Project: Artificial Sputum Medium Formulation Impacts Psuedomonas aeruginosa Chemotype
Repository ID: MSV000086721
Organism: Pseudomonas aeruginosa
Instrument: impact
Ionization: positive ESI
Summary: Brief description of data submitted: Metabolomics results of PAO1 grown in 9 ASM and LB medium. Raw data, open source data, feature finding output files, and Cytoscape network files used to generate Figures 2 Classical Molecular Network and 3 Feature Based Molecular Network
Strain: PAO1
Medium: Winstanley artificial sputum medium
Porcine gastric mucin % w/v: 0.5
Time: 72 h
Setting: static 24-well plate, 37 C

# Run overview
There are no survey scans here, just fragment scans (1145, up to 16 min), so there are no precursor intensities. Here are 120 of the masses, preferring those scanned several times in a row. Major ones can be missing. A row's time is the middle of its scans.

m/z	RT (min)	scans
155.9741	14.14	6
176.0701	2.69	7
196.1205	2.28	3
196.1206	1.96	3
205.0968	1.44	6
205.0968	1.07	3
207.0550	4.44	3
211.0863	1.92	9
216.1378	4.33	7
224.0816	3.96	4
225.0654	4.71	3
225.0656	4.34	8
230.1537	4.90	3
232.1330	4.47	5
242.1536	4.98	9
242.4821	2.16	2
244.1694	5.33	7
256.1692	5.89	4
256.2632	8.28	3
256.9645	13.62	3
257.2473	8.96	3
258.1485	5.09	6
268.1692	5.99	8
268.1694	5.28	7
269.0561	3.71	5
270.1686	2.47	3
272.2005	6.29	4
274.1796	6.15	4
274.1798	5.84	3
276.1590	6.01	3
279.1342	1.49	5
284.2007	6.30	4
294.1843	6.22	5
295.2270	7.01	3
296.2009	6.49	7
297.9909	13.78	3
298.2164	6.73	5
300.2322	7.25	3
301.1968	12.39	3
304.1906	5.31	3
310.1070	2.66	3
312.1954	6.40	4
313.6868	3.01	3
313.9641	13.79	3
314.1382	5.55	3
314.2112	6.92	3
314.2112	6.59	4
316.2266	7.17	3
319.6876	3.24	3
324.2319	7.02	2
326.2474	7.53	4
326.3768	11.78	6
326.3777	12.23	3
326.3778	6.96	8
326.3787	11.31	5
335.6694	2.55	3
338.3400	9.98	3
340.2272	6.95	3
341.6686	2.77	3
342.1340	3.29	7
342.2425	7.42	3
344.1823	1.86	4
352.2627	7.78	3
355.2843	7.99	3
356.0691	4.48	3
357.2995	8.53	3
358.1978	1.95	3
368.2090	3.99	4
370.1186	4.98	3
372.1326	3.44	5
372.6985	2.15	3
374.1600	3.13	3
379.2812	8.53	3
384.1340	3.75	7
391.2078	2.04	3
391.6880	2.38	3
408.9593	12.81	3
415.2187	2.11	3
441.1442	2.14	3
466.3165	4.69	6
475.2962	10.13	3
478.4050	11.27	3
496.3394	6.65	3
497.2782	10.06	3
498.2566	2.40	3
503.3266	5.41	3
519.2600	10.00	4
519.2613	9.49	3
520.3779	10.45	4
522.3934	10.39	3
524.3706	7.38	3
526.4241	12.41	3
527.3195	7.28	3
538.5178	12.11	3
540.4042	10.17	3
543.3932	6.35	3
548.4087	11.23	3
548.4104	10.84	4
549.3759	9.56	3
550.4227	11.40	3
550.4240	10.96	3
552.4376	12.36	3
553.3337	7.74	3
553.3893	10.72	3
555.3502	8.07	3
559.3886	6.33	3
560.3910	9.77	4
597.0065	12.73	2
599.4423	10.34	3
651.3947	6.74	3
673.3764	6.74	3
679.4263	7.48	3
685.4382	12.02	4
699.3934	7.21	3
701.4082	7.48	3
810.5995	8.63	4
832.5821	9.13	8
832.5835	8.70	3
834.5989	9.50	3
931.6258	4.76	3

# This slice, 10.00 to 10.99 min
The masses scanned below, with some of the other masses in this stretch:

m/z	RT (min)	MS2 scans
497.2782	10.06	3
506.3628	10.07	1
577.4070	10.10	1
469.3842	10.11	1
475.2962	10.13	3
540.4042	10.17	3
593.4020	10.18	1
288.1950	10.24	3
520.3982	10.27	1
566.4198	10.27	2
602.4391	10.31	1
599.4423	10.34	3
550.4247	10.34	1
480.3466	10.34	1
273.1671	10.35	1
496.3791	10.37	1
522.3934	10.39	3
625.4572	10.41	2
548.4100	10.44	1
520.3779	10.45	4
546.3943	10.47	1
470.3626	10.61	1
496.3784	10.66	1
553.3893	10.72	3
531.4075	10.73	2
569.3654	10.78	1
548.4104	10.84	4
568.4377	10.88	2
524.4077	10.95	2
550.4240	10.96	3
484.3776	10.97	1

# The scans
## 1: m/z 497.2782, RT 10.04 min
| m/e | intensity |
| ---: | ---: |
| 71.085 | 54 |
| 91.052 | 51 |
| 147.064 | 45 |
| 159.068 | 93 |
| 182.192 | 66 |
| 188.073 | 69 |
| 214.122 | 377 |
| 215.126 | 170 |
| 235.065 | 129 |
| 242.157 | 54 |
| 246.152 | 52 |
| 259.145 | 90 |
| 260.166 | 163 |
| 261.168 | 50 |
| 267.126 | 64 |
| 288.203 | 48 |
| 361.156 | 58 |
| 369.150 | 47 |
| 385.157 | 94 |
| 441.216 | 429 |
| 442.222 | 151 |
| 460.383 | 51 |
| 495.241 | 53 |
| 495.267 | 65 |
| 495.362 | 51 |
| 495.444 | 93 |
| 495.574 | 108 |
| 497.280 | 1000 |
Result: [M+H]+ of C24H40N4O5S; best candidate, uncertain: Cc1c(C)c(S(=O)(=O)NC(N)=NCCCC(N)C(=O)OC(C)(C)C)c(C)c2c1OC(C)(C)CC2. A better scan would help confirm this. (p = 0.64).
Candidates for C24H40N4O5S [M+H]+, with the chance of each: 0.64 Cc1c(C)c(S(=O)(=O)NC(N)=NCCCC(N)C(=O)OC(C)(C)C)c(C)c2c1OC(C)(C)CC2; 0.36 none of these
Peak formulas, by exact mass: 71.085 = C5H11+; 147.064 = C6H11O4+; 159.068 = C10H9NO+•; 188.073 = C8H14NO2S+; 214.122 = C14H16NO+; 235.065 = C10H11N4OS+; 242.157 = C13H24NOS+; 246.152 = C12H24NO2S+; 260.166 = C13H26NO2S+; 441.216 = C20H33N4O5S+ (C4H8 lost); 442.222 = C20H34N4O5S+•; 497.280 = C24H41N4O5S+ (precursor)

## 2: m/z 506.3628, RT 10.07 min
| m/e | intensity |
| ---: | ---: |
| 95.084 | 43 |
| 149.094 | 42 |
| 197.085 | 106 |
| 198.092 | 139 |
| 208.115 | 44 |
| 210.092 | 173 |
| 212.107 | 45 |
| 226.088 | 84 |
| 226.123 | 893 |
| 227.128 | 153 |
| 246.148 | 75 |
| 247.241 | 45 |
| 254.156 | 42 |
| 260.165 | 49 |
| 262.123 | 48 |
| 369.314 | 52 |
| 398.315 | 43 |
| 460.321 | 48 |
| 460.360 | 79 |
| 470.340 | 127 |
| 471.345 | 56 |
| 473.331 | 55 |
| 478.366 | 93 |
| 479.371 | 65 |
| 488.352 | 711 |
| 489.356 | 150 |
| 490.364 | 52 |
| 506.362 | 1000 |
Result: Losses from the precursor: H2O to 488.352, 2 H2O to 470.340.

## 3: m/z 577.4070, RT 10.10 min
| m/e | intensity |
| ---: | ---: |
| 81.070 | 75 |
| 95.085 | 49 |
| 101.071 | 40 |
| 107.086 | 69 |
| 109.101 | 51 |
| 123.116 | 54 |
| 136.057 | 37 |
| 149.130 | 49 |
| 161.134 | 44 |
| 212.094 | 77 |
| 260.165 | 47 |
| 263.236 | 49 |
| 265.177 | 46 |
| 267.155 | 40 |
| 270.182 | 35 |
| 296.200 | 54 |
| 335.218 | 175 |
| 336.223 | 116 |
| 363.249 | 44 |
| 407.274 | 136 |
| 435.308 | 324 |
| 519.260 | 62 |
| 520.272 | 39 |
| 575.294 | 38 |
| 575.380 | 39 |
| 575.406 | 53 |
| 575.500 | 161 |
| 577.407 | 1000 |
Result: By mass alone: 109.101 C8H13+, 107.086 C8H11+, 101.071 C4H9N2O+, 95.085 C7H11+, 81.070 C6H9+.

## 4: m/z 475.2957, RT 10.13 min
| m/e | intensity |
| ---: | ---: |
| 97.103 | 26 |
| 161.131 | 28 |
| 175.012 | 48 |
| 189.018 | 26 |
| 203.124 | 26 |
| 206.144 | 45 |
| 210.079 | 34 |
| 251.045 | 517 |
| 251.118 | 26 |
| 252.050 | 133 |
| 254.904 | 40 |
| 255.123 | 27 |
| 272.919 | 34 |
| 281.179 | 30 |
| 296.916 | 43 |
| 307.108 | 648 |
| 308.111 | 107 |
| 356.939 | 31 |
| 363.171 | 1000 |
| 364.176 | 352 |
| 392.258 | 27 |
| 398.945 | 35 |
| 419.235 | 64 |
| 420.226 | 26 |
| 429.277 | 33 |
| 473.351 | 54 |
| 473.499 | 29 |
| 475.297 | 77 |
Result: Ion C28H44O4P+, likely [M+H]+ of C28H43O4P; structure open. (p = 0.88). Class: Organic phosphoric acids and derivatives.
Peak formulas, by exact mass: 251.045 = C12H12O4P+; 307.108 = C16H20O4P+; 363.171 = C20H28O4P+; 419.235 = C24H36O4P+ (C4H8 lost); 475.297 = C28H44O4P+ (precursor)

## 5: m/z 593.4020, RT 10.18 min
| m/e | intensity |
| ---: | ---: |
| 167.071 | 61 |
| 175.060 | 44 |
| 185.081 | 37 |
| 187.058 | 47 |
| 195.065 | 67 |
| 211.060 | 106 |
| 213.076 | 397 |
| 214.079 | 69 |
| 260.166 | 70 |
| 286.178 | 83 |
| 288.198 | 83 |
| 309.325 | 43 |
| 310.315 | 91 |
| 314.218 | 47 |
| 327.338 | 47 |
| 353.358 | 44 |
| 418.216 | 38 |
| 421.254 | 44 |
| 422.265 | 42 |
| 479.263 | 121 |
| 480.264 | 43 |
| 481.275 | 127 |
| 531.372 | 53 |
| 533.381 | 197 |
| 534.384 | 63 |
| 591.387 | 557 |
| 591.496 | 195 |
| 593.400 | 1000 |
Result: Best ion formula, uncertain: C32H58NaO8+. A better scan would help confirm this.

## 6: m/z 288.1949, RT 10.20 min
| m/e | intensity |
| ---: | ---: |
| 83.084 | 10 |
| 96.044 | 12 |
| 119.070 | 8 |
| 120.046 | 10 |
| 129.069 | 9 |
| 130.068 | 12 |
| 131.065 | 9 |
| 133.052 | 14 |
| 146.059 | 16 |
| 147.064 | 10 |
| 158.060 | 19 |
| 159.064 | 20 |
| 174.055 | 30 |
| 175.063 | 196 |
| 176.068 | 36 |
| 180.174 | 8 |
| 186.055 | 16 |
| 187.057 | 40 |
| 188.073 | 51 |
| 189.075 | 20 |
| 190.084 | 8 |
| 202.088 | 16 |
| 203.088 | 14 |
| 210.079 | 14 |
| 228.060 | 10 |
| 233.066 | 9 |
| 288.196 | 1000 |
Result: Ion formula C18H26NO2+; adduct and structure open. A better scan would help confirm this. (p = 0.97).
Peak formulas, by exact mass: 96.044 = C5H6NO+; 146.059 = C9H8NO+; 158.060 = C10H8NO+; 174.055 = C10H8NO2+; 175.063 = C10H9NO2+•; 180.174 = C12H22N+; 288.196 = C18H26NO2+ (precursor)

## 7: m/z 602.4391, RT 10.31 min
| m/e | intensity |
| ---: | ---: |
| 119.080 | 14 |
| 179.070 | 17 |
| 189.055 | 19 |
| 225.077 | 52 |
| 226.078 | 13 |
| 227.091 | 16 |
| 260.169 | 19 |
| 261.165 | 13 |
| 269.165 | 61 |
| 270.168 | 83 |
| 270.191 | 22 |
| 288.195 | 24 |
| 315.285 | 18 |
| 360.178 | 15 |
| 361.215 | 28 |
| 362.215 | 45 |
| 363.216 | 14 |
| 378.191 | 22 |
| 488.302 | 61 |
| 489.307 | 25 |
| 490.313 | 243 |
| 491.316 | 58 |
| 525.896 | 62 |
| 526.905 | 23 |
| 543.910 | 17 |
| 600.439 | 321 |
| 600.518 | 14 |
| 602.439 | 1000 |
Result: Best ion formula, uncertain: C34H61NNaO6+. A better scan would help confirm this.

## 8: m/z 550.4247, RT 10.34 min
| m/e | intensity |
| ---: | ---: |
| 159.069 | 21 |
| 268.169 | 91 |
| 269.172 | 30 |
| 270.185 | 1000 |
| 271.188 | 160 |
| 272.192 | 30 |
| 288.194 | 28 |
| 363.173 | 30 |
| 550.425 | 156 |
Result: Best ion formula, uncertain: C36H56NO3+. (p = 0.53).
Candidates for C36H55NO3 [M+H]+, with the chance of each: 0.11 CCCCCC=CCC=CCCCCCCCC(=O)OCCCCCCCCCc1cc(=O)c2ccccc2[nH]1 (in silico); 0.89 none of these
Peak formulas, by exact mass: 268.169 = C18H22NO+; 270.185 = C18H24NO+; 550.425 = C36H56NO3+ (precursor)

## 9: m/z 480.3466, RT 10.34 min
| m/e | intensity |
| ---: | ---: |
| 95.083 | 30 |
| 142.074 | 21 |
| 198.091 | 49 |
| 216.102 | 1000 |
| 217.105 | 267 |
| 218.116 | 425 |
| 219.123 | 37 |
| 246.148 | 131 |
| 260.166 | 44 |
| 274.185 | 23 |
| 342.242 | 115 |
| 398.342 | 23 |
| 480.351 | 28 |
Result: Best ion formula, uncertain: C31H46NO3+. (p = 0.55).
Peak formulas, by exact mass: 198.091 = C13H12NO+; 216.102 = C13H14NO2+; 246.148 = C15H20NO2+; 342.242 = C22H32NO2+; 480.351 = C31H46NO3+ (precursor)

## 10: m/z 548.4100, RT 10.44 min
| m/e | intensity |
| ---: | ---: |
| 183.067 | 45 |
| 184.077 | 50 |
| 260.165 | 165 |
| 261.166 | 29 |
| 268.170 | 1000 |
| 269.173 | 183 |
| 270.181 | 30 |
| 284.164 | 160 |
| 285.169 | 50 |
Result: Best ion formula, uncertain: C36H54NO3+. (p = 0.50).
Peak formulas, by exact mass: 260.165 = C16H22NO2+; 268.170 = C18H22NO+; 284.164 = C18H22NO2+

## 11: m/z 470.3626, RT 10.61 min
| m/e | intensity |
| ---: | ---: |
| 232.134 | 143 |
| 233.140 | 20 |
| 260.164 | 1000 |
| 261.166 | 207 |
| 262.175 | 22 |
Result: Formula candidates: C30H48NO3+, score 0.60. If right, neutral C30H47NO3, [M+H]+. If C30H48NO3+: fragment formulas: 260.164 C16H22NO2+, 232.134 C14H18NO2+.

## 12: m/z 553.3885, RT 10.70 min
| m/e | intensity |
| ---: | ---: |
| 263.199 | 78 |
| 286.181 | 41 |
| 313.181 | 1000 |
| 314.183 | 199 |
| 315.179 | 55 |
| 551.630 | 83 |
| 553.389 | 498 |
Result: Ion C30H58NaO5S+, likely [M+Na]+ of C30H58O5S; structure open. (p = 0.70).
Candidates for C30H58O5S [M+Na]+, with the chance of each: 0.37 Didodecyl 3,3'-sulphinylbispropionate, CCCCCCCCCCCCOC(=O)CC[S+]([O-])CCC(=O)OCCCCCCCCCCCC; 0.63 none of these
Peak formulas, by exact mass: 263.199 = C15H28NaO2+; 313.181 = C15H30NaO3S+; 553.389 = C30H58NaO5S+ (precursor)

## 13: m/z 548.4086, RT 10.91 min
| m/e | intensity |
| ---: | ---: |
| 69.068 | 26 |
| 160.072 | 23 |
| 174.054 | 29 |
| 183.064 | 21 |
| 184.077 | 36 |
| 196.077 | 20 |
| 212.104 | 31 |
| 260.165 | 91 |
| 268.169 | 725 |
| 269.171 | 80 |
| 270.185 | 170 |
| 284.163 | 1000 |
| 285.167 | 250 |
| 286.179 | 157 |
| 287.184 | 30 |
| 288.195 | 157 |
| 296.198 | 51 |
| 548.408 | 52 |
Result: Best ion formula, uncertain: C34H55NNaO3+. This ion alone may not settle the call. (p = 0.54).
Peak formulas, by exact mass: 260.165 = C16H22NO2+; 268.169 = C18H22NO+; 270.185 = C18H24NO+; 284.163 = C18H22NO2+; 286.179 = C18H24NO2+; 288.195 = C18H26NO2+; 296.198 = C18H27NNaO+; 548.408 = C34H55NNaO3+ (precursor)

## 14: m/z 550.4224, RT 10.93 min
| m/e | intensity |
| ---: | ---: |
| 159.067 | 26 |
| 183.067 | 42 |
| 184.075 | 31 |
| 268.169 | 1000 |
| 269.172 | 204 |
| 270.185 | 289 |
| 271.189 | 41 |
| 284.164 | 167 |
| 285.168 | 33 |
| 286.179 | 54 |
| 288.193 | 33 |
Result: Best ion formula, uncertain: C36H56NO3+. (p = 0.69).
Peak formulas, by exact mass: 268.169 = C18H22NO+; 270.185 = C18H24NO+; 284.164 = C18H22NO2+; 286.179 = C18H24NO2+

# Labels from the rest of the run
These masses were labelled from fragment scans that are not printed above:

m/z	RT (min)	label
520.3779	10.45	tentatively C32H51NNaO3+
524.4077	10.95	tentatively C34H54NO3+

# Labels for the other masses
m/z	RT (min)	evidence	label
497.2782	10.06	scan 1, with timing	tentatively Cc1c(C)c(S(=O)(=O)NC(N)=NCCCC(N)C(=O)OC(C)(C)C)c(C)c2c1OC(C)(C)CC2, C24H40N4O5S [M+H]+, though it may just be [M+Na]+ of the molecule that gives 475.2962 (C28H43O4P)
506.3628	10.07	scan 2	not assigned
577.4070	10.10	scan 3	not assigned
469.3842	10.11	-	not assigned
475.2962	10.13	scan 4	probably C28H43O4P [M+H]+
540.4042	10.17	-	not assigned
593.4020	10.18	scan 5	tentatively C32H58NaO8+
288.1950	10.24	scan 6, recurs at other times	probably C18H26NO2+ (perhaps background, or a peak's tail)
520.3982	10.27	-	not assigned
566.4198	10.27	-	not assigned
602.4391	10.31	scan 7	tentatively C34H61NNaO6+
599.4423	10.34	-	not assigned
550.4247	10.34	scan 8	tentatively C36H56NO3+
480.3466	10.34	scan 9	tentatively C31H46NO3+
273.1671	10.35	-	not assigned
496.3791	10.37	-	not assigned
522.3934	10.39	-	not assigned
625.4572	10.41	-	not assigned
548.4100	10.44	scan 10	tentatively C36H54NO3+
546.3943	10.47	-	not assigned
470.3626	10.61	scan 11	not assigned
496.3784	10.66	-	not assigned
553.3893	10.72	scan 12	probably C30H58O5S [M+Na]+
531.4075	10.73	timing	probably [M+H]+ of the molecule that gives 553.3893 (C30H58O5S)
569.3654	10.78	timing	probably [M+K]+ of the molecule that gives 553.3893 (C30H58O5S)
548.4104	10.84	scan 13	tentatively C34H55NNaO3+
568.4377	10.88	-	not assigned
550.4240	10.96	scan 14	tentatively C36H56NO3+
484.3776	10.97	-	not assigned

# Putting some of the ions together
- At 10.72 min, 3 masses probably come from one molecule, C30H58O5S: 553.3893 [M+Na]+, 531.4075 [M+H]+ and 569.3654 [M+K]+.